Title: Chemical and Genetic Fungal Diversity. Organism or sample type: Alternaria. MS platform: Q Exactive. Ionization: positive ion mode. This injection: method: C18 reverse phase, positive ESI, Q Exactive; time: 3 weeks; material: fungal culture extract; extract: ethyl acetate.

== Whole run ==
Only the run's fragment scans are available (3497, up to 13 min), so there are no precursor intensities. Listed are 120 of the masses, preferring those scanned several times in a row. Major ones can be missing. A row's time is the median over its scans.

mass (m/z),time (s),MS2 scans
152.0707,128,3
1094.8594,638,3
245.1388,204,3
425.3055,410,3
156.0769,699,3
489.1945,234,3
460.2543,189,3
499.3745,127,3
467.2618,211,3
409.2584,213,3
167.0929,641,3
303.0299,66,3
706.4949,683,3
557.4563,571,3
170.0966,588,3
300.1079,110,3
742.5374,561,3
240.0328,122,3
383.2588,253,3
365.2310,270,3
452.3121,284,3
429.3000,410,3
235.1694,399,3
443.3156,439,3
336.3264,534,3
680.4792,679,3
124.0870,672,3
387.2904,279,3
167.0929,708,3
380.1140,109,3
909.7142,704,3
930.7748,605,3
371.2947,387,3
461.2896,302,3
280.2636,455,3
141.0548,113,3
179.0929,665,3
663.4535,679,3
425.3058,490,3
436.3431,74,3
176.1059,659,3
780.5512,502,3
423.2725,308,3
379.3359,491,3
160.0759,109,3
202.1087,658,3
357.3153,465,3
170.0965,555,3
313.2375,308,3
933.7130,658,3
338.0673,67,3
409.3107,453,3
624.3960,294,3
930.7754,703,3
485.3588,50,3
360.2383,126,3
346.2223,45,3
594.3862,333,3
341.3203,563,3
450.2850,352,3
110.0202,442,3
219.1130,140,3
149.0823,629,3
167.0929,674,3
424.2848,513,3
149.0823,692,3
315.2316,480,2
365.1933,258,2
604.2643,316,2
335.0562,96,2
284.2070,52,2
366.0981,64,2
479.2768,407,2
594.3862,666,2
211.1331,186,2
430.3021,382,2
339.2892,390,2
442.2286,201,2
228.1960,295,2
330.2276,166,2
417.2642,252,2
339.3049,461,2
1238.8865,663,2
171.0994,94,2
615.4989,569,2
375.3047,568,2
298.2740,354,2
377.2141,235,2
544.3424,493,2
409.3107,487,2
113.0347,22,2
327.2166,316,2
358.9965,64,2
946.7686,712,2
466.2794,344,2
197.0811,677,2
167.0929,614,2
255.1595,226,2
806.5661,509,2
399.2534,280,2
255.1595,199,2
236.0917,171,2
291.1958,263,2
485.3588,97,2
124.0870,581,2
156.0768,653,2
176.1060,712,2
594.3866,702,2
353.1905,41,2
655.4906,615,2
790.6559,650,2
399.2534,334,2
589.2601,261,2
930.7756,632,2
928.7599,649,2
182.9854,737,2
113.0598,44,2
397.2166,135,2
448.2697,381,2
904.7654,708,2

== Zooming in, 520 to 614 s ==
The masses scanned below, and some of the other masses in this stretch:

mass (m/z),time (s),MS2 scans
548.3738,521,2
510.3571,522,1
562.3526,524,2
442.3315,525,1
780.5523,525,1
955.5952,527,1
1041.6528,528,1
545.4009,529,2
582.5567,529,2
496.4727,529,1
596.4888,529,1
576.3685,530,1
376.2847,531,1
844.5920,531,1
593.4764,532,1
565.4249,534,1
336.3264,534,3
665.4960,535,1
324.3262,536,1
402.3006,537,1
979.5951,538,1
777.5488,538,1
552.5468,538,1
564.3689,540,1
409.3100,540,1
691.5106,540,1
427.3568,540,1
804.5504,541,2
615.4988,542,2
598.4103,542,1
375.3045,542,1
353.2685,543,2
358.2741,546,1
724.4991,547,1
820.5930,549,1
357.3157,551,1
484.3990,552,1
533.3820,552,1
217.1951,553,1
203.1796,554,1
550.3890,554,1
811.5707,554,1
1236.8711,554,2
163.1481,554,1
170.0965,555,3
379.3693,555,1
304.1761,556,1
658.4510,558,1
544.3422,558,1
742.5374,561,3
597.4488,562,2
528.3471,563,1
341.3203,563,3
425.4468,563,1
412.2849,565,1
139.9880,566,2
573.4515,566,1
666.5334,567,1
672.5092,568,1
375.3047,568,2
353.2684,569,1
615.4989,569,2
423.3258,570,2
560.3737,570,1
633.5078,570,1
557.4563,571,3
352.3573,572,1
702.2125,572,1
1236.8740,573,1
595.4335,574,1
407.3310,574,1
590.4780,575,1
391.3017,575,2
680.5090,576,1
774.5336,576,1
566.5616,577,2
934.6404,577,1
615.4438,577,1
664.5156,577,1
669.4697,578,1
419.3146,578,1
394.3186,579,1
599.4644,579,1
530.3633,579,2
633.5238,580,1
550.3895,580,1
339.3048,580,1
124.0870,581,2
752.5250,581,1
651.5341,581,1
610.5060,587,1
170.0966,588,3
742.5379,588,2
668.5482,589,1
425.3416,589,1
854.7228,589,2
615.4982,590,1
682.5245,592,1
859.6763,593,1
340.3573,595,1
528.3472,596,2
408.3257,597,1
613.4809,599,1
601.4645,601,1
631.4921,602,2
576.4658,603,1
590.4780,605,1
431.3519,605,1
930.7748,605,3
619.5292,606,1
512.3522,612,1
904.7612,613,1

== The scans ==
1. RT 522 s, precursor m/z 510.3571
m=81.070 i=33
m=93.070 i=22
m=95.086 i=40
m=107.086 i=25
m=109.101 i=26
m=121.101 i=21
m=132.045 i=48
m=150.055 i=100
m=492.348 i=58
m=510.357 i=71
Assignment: Ranked ion formulas (unconfirmed): C32H48NO4+, score 0.70. Under C32H48NO4+: fragment formulas: 492.348 C32H46NO3+, 150.055 C8H8NO2+, 132.045 C8H6NO+, 109.101 C8H13+, 107.086 C8H11+, 95.086 C7H11+, 93.070 C7H9+, 81.070 C6H9+.

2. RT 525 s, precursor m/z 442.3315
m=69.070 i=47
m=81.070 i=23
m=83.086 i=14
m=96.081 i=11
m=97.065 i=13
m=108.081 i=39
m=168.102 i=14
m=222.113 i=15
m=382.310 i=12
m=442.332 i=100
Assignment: Ion formula C28H44NO3+; adduct and structure open.
Fragment ions:
  69.070 = C5H9+
  81.070 = C6H9+
  83.086 = C6H11+
  96.081 = C6H10N+
  97.065 = C6H9O+
  108.081 = C7H10N+
  168.102 = C9H14NO2+
  222.113 = C12H16NO3+
  382.310 = C26H40NO+ (C2H4O2 lost)
  442.332 = C28H44NO3+ (precursor)

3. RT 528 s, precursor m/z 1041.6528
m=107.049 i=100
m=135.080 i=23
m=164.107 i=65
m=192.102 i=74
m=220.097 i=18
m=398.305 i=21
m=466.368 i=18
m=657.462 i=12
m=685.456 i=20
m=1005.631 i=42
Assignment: Losses from the precursor: 2 H2O to 1005.631. Fragments with one fitting formula: 164.107 C10H14NO+, 135.080 C9H11O+, 107.049 C7H7O+.

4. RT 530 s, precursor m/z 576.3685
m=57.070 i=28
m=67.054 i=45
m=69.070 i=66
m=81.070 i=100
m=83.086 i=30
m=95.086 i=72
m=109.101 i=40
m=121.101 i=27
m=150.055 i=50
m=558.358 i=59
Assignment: Formula only (level 4): ion C36H50NO5+; adduct uncertain.
Fragment ions:
  57.070 = C4H9+
  67.054 = C5H7+
  69.070 = C5H9+
  81.070 = C6H9+
  83.086 = C6H11+
  95.086 = C7H11+
  109.101 = C8H13+
  150.055 = C8H8NO2+
  558.358 = C36H48NO4+ (H2O lost)

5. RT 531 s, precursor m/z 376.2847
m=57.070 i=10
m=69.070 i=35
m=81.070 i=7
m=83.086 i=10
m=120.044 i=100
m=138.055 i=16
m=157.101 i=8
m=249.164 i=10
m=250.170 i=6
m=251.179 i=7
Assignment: Ion formula C23H38NO3+; adduct and structure open. Likely class: Benzene and substituted derivatives.
Fragment ions:
  57.070 = C4H9+
  69.070 = C5H9+
  81.070 = C6H9+
  83.086 = C6H11+
  120.044 = C7H6NO+
  138.055 = C7H8NO2+
  157.101 = C12H13+

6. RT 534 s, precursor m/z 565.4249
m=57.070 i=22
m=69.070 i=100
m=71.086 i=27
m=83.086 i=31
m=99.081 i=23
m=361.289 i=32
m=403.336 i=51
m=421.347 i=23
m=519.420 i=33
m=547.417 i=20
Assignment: Ion formula C37H57O4+; adduct and structure open.
Fragment ions:
  57.070 = C4H9+
  69.070 = C5H9+
  71.086 = C5H11+
  83.086 = C6H11+
  99.081 = C6H11O+
  361.289 = C27H37+
  403.336 = C30H43+
  421.347 = C30H45O+
  519.420 = C36H55O2+ (CH2O2 lost)

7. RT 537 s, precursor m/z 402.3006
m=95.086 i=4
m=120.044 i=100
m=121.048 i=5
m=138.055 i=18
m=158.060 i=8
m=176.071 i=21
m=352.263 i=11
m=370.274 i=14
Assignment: Ion formula C25H40NO3+; adduct and structure open.
Fragment ions:
  95.086 = C7H11+
  120.044 = C7H6NO+
  138.055 = C7H8NO2+
  158.060 = C10H8NO+
  176.071 = C10H10NO2+
  352.263 = C24H34NO+
  370.274 = C24H36NO2+ (CH4O lost)

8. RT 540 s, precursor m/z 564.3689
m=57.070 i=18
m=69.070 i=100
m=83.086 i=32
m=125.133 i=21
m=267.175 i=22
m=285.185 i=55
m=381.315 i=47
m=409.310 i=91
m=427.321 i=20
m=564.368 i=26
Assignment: The ion is best explained as C35H50NO5+.
Fragment ions:
  57.070 = C4H9+
  69.070 = C5H9+
  83.086 = C6H11+
  125.133 = C9H17+
  267.175 = C19H23O+
  285.185 = C19H25O2+
  381.315 = C27H41O+
  409.310 = C28H41O2+
  427.321 = C28H43O3+
  564.368 = C35H50NO5+ (precursor)

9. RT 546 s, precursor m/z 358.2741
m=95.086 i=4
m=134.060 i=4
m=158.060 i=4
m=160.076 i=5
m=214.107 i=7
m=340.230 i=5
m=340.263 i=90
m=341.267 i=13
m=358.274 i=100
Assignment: Tentative composition C23H36NO2+. This ion alone may not settle the call.
Fragment ions:
  95.086 = C7H11+
  134.060 = C8H8NO+
  158.060 = C10H8NO+
  160.076 = C10H10NO+
  340.263 = C23H34NO+ (H2O lost)
  358.274 = C23H36NO2+ (precursor)

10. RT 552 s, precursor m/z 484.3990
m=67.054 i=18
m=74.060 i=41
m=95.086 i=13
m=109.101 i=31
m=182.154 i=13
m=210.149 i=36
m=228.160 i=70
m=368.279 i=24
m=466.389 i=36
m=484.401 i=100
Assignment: Likely formula C28H53NO5 ([M+H]+, ion C28H54NO5+).
Fragment ions:
  67.054 = C5H7+
  74.060 = C3H8NO+
  95.086 = C7H11+
  109.101 = C8H13+
  182.154 = C11H20NO+
  210.149 = C12H20NO2+
  228.160 = C12H22NO3+
  368.279 = C21H38NO4+
  466.389 = C28H52NO4+ (H2O lost)
  484.401 = C28H54NO5+ (precursor)

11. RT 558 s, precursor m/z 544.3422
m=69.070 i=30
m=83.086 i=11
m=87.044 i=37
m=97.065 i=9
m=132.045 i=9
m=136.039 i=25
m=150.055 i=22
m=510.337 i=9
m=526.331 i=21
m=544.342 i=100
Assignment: Precursor ion composition C35H46NO4+; no structure assigned.
Fragment ions:
  69.070 = C5H9+
  83.086 = C6H11+
  87.044 = C4H7O2+
  97.065 = C6H9O+
  132.045 = C8H6NO+
  136.039 = C7H6NO2+
  150.055 = C8H8NO2+
  526.331 = C35H44NO3+ (H2O lost)
  544.342 = C35H46NO4+ (precursor)

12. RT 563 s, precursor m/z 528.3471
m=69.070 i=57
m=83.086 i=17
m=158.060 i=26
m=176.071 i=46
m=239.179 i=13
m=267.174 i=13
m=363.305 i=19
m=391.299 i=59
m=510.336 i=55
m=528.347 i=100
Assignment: Formula only (level 4): ion C35H46NO3+; adduct uncertain.
Fragment ions:
  69.070 = C5H9+
  83.086 = C6H11+
  158.060 = C10H8NO+
  176.071 = C10H10NO2+
  239.179 = C18H23+
  267.174 = C19H23O+
  363.305 = C27H39+
  391.299 = C28H39O+
  510.336 = C35H44NO2+ (H2O lost)
  528.347 = C35H46NO3+ (precursor)

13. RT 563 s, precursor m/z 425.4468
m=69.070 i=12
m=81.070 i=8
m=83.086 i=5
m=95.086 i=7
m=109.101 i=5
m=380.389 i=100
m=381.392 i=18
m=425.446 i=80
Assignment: Likely N-[3-(dimethylamino)propyl]docosanamide, CCCCCCCCCCCCCCCCCCCCCC(=O)NCCCN(C)C or a close isomer (C27H56N2O, [M+H]+).
Fragment ions:
  69.070 = C5H9+
  81.070 = C6H9+
  83.086 = C6H11+
  95.086 = C7H11+
  109.101 = C8H13+
  380.389 = C25H50NO+ (C2H7N lost)
  425.446 = C27H57N2O+ (precursor)

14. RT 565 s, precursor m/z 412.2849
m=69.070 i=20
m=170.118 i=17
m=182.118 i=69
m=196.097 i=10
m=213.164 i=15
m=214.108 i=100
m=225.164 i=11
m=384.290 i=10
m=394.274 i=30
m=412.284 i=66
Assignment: Ion formula C26H38NO3+; adduct and structure open. Likely class: Prenol lipids.
Fragment ions:
  69.070 = C5H9+
  170.118 = C9H16NO2+
  182.118 = C10H16NO2+
  196.097 = C10H14NO3+
  213.164 = C16H21+
  225.164 = C17H21+
  384.290 = C25H38NO2+ (CO lost)
  394.274 = C26H36NO2+ (H2O lost)
  412.284 = C26H38NO3+ (precursor)

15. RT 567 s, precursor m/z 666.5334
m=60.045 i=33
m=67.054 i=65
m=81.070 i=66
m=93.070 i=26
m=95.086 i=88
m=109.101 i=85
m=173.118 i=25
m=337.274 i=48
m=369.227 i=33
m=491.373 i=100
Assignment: Fragments with one fitting formula: 173.118 C9H17O3+, 109.101 C8H13+, 95.086 C7H11+, 93.070 C7H9+, 81.070 C6H9+, 67.054 C5H7+, 60.045 C2H6NO+.

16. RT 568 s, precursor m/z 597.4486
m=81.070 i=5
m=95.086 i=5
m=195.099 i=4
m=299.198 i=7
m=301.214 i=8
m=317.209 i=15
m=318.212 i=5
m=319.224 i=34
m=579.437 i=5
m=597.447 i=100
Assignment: Likely formula C36H62O5 ([M+Na]+, ion C36H62NaO5+).
Fragment ions:
  81.070 = C6H9+
  95.086 = C7H11+
  195.099 = C9H16NaO3+
  299.198 = C18H28NaO2+
  301.214 = C18H30NaO2+
  317.209 = C18H30NaO3+
  319.224 = C18H32NaO3+
  597.447 = C36H62NaO5+ (precursor)

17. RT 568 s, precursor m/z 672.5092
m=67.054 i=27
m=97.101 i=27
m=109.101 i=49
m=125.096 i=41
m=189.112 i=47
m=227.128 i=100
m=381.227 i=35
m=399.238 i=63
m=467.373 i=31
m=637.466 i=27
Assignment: Fragments with one fitting formula: 125.096 C8H13O+, 109.101 C8H13+, 97.101 C7H13+, 67.054 C5H7+.

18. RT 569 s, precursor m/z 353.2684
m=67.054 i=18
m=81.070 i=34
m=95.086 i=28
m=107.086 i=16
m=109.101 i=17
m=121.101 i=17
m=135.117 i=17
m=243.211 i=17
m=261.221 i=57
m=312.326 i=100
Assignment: Ion formula C21H37O4+; adduct and structure open.
Fragment ions:
  67.054 = C5H7+
  81.070 = C6H9+
  95.086 = C7H11+
  107.086 = C8H11+
  109.101 = C8H13+
  135.117 = C10H15+
  243.211 = C18H27+
  261.221 = C18H29O+ (C3H8O3 lost)

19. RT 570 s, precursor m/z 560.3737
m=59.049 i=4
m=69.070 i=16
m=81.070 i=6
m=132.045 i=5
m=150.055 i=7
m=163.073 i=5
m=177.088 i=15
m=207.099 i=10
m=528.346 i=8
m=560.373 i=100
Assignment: Fragments with one fitting formula: 81.070 C6H9+, 69.070 C5H9+, 59.049 C3H7O+.

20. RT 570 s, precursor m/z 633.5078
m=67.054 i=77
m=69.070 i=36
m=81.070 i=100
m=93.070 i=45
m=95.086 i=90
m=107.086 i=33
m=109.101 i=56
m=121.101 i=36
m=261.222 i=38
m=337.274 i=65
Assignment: Tentative composition C39H69O6+.
Fragment ions:
  67.054 = C5H7+
  69.070 = C5H9+
  81.070 = C6H9+
  93.070 = C7H9+
  95.086 = C7H11+
  107.086 = C8H11+
  109.101 = C8H13+
  261.222 = C18H29O+
  337.274 = C21H37O3+

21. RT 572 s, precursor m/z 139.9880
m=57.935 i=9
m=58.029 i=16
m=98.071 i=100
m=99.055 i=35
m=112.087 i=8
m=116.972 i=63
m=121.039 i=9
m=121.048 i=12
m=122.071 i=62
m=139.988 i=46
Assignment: Unassigned.

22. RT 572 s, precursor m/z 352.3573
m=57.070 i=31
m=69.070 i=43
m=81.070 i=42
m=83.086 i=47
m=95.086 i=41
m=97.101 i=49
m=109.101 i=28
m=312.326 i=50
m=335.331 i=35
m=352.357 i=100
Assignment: Likely formula C23H45NO ([M+H]+, ion C23H46NO+). Likely class: Fatty Acyls.
Fragment ions:
  57.070 = C4H9+
  69.070 = C5H9+
  81.070 = C6H9+
  83.086 = C6H11+
  95.086 = C7H11+
  97.101 = C7H13+
  109.101 = C8H13+
  312.326 = C20H42NO+ (C3H4 lost)
  335.331 = C23H43O+ (NH3 lost)
  352.357 = C23H46NO+ (precursor)

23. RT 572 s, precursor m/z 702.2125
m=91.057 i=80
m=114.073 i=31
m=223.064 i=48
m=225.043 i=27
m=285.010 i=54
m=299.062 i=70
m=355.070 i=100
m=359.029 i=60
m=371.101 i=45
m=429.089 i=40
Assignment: Likely siloxane background ion.

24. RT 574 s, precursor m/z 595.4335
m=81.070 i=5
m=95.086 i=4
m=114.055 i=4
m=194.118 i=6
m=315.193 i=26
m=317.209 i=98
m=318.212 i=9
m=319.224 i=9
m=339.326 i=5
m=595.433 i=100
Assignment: Tentative composition C36H60NaO5+.
Fragment ions:
  81.070 = C6H9+
  95.086 = C7H11+
  315.193 = C18H28NaO3+
  317.209 = C18H30NaO3+
  319.224 = C18H32NaO3+
  339.326 = C22H43O2+
  595.433 = C36H60NaO5+ (precursor)

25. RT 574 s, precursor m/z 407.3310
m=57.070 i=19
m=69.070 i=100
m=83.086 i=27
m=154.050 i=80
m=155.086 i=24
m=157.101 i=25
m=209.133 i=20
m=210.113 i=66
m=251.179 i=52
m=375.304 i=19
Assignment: Tentative composition C29H43O+.
Structure candidates for C29H46O3 [M+H-2H2O]+, most likely first:
  COC1C=C2C(=CCC3(C)C2CCC3C(C)C=CC(C)C(C)C)C2(C)CCC(O)CC12O 0.17
  other 0.83
Fragment ions:
  57.070 = C4H9+
  69.070 = C5H9+
  83.086 = C6H11+
  155.086 = C12H11+
  157.101 = C12H13+
  209.133 = C16H17+
  251.179 = C19H23+
  375.304 = C28H39+ (CH4O lost)

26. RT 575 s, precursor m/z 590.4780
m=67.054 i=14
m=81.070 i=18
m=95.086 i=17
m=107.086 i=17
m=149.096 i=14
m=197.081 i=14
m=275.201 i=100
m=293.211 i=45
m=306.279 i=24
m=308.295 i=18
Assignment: Tentative composition C36H64NO5+. A better scan would help confirm this.
Fragment ions:
  67.054 = C5H7+
  81.070 = C6H9+
  95.086 = C7H11+
  107.086 = C8H11+
  149.096 = C10H13O+
  197.081 = C10H13O4+
  275.201 = C18H27O2+
  293.211 = C18H29O3+
  306.279 = C20H36NO+
  308.295 = C20H38NO+

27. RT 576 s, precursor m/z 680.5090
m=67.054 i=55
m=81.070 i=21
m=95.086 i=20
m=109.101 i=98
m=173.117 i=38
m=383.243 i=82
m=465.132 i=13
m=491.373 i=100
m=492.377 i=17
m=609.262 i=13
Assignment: Tentative composition C39H70NO8+.
Fragment ions:
  67.054 = C5H7+
  81.070 = C6H9+
  95.086 = C7H11+
  109.101 = C8H13+
  173.117 = C9H17O3+
  383.243 = C21H35O6+
  491.373 = C30H51O5+

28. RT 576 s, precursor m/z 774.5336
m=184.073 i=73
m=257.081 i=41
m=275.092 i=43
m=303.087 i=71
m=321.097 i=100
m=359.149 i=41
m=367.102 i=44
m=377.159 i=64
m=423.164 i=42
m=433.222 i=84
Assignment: No annotation.

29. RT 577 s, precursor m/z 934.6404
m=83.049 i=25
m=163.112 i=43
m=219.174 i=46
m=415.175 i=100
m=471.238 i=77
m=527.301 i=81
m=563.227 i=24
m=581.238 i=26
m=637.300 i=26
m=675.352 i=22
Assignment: Likely CC(C)(C)c1cc(CCC(=O)OCC(CO)(COC(=O)CCc2cc(C(C)(C)C)c(O)c(C(C)(C)C)c2)COC(=O)CCc2cc(C(C)(C)C)c(O)c(C(C)(C)C)c2)cc(C(C)(C)C)c1O (C56H84O10, [M+NH4]+).
Structure candidates for C56H84O10 [M+NH4]+, most likely first:
  CC(C)(C)c1cc(CCC(=O)OCC(CO)(COC(=O)CCc2cc(C(C)(C)C)c(O)c(C(C)(C)C)c2)COC(=O)CCc2cc(C(C)(C)C)c(O)c(C(C)(C)C)c2)cc(C(C)(C)C)c1O 0.74
  other 0.26
Fragment ions:
  83.049 = C5H7O+
  163.112 = C11H15O+
  219.174 = C15H23O+ from *Cc1cc(C(C)(C)C)c(O)c(C(C)(C)C)c1
  415.175 = C23H27O7+
  471.238 = C27H35O7+
  527.301 = C31H43O7+
  581.238 = C32H37O10+
  637.300 = C36H45O10+

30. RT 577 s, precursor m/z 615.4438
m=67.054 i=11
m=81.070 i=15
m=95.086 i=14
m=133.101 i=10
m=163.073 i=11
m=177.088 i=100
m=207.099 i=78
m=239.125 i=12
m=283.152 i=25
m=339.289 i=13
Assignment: Tentative composition C30H59N6O7+.
Fragment ions:
  67.054 = C5H7+
  81.070 = C6H9+
  95.086 = C7H11+
  163.073 = C6H7N6+
  177.088 = C7H9N6+
  207.099 = C8H11N6O+
  239.125 = C9H15N6O2+
  283.152 = C11H19N6O3+
  339.289 = C21H39O3+

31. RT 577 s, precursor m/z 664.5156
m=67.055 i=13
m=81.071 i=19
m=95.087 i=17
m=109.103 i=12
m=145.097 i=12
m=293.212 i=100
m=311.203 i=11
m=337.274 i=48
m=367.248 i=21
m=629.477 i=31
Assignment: Likely formula C39H66O7 ([M+NH4]+, ion C39H70NO7+).
Fragment ions:
  293.212 = C18H29O3+
  337.274 = C21H37O3+
  367.248 = C21H35O5+
  629.477 = C39H65O6+ (H2O + NH3 lost)

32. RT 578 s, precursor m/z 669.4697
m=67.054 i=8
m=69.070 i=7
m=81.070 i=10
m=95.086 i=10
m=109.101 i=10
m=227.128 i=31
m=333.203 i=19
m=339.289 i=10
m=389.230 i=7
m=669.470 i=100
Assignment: Comes out with scan 31, and together they fit one molecule, C39H66O7, as [M+NH4]+ there and [M+Na]+ here. The ion is then C39H66NaO7+.
Fragment ions:
  67.054 = C5H7+
  69.070 = C5H9+
  81.070 = C6H9+
  95.086 = C7H11+
  109.101 = C8H13+
  227.128 = C12H19O4+
  333.203 = C18H30NaO4+
  339.289 = C21H39O3+
  389.230 = C21H34NaO5+
  669.470 = C39H66NaO7+ (precursor)

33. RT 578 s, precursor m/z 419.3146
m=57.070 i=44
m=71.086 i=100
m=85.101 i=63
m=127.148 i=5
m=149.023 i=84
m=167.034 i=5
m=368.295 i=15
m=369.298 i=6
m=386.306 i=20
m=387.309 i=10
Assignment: Likely formula C26H42O4 ([M+H]+, ion C26H43O4+). Likely class: Benzene and substituted derivatives.
Fragment ions:
  57.070 = C4H9+
  71.086 = C5H11+
  85.101 = C6H13+
  127.148 = C9H19+
  149.023 = C8H5O3+
  167.034 = C8H7O4+

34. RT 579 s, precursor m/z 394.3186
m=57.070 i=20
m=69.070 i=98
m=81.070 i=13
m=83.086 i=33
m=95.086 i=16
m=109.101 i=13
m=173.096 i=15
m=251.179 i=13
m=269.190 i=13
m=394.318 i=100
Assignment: Tentative composition C28H41O+. The selected precursor is its M+1 isotope peak.

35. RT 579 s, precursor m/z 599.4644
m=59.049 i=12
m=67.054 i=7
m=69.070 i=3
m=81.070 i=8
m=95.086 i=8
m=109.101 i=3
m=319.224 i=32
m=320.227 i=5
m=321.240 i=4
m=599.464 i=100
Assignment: Tentative composition C36H64NaO5+.
Fragment ions:
  59.049 = C3H7O+
  67.054 = C5H7+
  69.070 = C5H9+
  81.070 = C6H9+
  95.086 = C7H11+
  109.101 = C8H13+
  319.224 = C18H32NaO3+
  321.240 = C18H34NaO3+
  599.464 = C36H64NaO5+ (precursor)

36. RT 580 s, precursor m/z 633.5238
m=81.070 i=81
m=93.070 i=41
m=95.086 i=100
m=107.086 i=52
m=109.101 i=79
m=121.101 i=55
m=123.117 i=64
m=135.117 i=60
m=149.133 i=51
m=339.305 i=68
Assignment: Tentative composition C38H74KO4+. This ion alone may not settle the call.
Fragment ions:
  81.070 = C6H9+
  93.070 = C7H9+
  95.086 = C7H11+
  107.086 = C8H11+
  109.101 = C8H13+
  135.117 = C10H15+
  149.133 = C11H17+
  339.305 = C25H39+

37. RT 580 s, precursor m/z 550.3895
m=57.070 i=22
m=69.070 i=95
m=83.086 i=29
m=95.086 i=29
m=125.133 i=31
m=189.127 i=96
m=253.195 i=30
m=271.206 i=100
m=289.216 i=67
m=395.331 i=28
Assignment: Tentative composition C35H52NO4+. This ion alone may not settle the call.
Fragment ions:
  57.070 = C4H9+
  69.070 = C5H9+
  83.086 = C6H11+
  95.086 = C7H11+
  125.133 = C9H17+
  189.127 = C13H17O+
  253.195 = C19H25+
  271.206 = C19H27O+
  289.216 = C19H29O2+
  395.331 = C28H43O+

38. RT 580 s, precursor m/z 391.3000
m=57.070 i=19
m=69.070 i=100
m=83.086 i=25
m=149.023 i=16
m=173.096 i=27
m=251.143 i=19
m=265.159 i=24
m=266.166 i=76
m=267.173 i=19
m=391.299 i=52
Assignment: Ranked ion formulas (unconfirmed): C28H39O+, score 0.82. Under C28H39O+: peaks explained: 265.159 C19H21O+, 251.143 C18H19O+, 173.096 C12H13O+, 83.086 C6H11+, 69.070 C5H9+, 57.070 C4H9+.

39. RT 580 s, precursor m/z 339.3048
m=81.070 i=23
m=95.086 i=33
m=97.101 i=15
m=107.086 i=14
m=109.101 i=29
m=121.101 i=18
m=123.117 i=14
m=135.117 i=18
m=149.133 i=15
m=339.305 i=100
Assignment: Tentative composition C25H39+.
Structure candidates for C25H42O2 [M+H-2H2O]+, most likely first:
  CC(=CCCC(C)C1CCC2(C)CC3(O)C(C)CCC3C(C)=CCC12)CO 0.11
  CC(=CCCC(C)C1(O)CCC(C)=CCC=C(C)CCC=C(C)CC1)CO 0.04
  other 0.85
Fragment ions:
  81.070 = C6H9+
  95.086 = C7H11+
  97.101 = C7H13+
  107.086 = C8H11+
  109.101 = C8H13+
  135.117 = C10H15+
  149.133 = C11H17+
  339.305 = C25H39+ (precursor)

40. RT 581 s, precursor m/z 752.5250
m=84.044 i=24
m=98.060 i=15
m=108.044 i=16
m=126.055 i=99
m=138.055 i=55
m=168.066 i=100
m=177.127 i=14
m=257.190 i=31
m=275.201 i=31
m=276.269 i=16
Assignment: Ranked ion formulas (unconfirmed): C49H70NO5+, score 0.56; C42H75NO8P+, score 0.08. Under C49H70NO5+: fragments: 276.269 C19H34N+, 275.201 C18H27O2+, 257.190 C18H25O+, 177.127 C12H17O+, 168.066 C8H10NO3+, 138.055 C7H8NO2+, 126.055 C6H8NO2+, 108.044 C6H6NO+, 98.060 C5H8NO+, 84.044 C4H6NO+.

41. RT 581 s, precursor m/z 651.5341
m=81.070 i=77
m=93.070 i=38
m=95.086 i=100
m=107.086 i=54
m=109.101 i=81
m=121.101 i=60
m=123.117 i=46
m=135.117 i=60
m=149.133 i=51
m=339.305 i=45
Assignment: Fragments with one fitting formula: 149.133 C11H17+, 135.117 C10H15+, 109.101 C8H13+, 107.086 C8H11+, 95.086 C7H11+, 93.070 C7H9+, 81.070 C6H9+.

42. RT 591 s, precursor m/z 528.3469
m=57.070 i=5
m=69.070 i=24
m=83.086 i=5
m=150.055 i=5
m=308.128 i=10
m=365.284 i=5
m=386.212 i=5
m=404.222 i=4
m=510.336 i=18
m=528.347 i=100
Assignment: Precursor ion composition C35H46NO3+; no structure assigned.
Fragment ions:
  57.070 = C4H9+
  69.070 = C5H9+
  83.086 = C6H11+
  150.055 = C8H8NO2+
  308.128 = C19H18NO3+
  365.284 = C26H37O+
  386.212 = C26H28NO2+
  404.222 = C26H30NO3+
  510.336 = C35H44NO2+ (H2O lost)
  528.347 = C35H46NO3+ (precursor)

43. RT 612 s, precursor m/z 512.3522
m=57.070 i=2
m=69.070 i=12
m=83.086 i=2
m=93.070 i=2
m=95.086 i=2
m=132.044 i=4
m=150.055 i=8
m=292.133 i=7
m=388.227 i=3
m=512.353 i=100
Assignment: Tentative composition C35H46NO2+.
Fragment ions:
  57.070 = C4H9+
  69.070 = C5H9+
  83.086 = C6H11+
  93.070 = C7H9+
  95.086 = C7H11+
  132.044 = C8H6NO+
  150.055 = C8H8NO2+
  292.133 = C19H18NO2+
  388.227 = C26H30NO2+
  512.353 = C35H46NO2+ (precursor)

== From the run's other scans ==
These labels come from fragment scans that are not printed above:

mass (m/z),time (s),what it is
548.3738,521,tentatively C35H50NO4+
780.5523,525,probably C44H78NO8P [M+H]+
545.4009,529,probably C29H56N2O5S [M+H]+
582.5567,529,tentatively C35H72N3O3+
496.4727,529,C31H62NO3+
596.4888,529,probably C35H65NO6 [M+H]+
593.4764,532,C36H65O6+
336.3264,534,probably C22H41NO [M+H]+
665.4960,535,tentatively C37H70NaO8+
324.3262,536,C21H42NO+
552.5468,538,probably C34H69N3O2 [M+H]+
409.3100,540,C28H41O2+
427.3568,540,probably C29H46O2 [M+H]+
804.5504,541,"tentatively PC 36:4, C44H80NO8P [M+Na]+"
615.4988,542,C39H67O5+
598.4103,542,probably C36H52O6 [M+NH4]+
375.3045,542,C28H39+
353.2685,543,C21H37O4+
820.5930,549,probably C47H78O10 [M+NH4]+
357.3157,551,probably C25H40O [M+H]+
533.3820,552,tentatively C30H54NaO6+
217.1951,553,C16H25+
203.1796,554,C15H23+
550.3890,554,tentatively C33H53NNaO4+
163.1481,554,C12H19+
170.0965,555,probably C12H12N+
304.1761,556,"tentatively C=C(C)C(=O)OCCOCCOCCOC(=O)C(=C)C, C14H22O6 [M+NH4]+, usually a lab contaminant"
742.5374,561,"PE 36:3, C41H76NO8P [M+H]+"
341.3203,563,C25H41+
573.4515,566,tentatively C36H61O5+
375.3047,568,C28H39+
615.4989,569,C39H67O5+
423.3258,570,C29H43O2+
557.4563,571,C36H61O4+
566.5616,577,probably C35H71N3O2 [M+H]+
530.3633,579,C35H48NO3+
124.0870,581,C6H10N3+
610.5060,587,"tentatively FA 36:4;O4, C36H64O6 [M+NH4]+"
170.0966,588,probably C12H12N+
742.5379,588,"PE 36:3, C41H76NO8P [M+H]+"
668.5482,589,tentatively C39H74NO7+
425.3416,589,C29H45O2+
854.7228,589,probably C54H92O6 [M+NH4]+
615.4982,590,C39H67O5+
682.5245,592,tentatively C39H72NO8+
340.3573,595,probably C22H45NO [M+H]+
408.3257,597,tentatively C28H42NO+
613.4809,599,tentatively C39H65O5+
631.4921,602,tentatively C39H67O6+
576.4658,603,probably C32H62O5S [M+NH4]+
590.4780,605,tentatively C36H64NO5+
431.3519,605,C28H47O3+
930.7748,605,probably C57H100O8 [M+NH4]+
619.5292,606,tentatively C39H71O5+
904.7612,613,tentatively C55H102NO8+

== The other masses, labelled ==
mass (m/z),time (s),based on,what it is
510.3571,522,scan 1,not assigned
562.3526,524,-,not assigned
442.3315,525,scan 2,C28H44NO3+
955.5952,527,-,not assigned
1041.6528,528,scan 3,not assigned
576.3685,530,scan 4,C36H50NO5+
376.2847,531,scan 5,C23H38NO3+
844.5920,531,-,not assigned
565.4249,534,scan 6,C37H57O4+
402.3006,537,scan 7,C25H40NO3+
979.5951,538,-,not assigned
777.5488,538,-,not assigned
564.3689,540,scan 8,C35H50NO5+
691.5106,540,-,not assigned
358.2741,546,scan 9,tentatively C23H36NO2+
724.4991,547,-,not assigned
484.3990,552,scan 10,probably C28H53NO5 [M+H]+
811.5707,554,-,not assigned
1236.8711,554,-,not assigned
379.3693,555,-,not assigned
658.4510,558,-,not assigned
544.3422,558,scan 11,C35H46NO4+
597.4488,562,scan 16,probably C36H62O5 [M+Na]+
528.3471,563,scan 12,C35H46NO3+
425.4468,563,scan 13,"likely N-[3-(dimethylamino)propyl]docosanamide or an isomer, C27H56N2O [M+H]+, usually a lab contaminant"
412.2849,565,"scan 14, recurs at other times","C26H38NO3+ (perhaps background, or a peak's tail)"
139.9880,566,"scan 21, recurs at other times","not assigned (perhaps background, or a peak's tail)"
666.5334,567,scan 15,not assigned
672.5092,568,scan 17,not assigned
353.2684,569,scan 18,C21H37O4+
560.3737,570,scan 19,not assigned
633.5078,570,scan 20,tentatively C39H69O6+
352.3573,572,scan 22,probably C23H45NO [M+H]+
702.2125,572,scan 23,probably a siloxane background ion
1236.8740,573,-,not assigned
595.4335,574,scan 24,tentatively C36H60NaO5+
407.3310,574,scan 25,tentatively C29H43O+
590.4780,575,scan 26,tentatively C36H64NO5+
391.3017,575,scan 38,not assigned
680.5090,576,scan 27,tentatively C39H70NO8+
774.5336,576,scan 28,not assigned
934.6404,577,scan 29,"likely CC(C)(C)c1cc(CCC(=O)OCC(CO)(COC(=O)CCc2cc(C(C)(C)C)c(O)c(C(C)(C)C)c2)COC(=O)CCc2cc(C(C)(C)C)c(O)c(C(C)(C)C)c2)cc(C(C)(C)C)c1O, C56H84O10 [M+NH4]+, usually a lab contaminant"
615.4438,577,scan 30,tentatively C30H59N6O7+
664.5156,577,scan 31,probably C39H66O7 [M+NH4]+
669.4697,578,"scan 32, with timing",probably [M+Na]+ of the molecule that gives 664.5156 (C39H66O7)
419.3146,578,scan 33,probably C26H42O4 [M+H]+
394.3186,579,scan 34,perhaps an isotope peak of C28H41O+
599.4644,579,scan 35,tentatively C36H64NaO5+
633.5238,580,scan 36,tentatively C38H74KO4+
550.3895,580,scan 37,tentatively C35H52NO4+
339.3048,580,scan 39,tentatively C25H39+
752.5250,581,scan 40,not assigned
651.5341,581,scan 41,not assigned
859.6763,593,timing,probably [M+Na]+ of the molecule that gives 854.7228 (C54H92O6)
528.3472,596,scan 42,C35H46NO3+
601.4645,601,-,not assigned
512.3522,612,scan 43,tentatively C35H46NO2+

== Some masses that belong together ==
- At 577 s, 2 masses probably come from one molecule, C39H66O7: 664.5156 [M+NH4]+ and 669.4697 [M+Na]+.
- At 589 s, 2 masses probably come from one molecule, C54H92O6: 854.7228 [M+NH4]+ and 859.6763 [M+Na]+.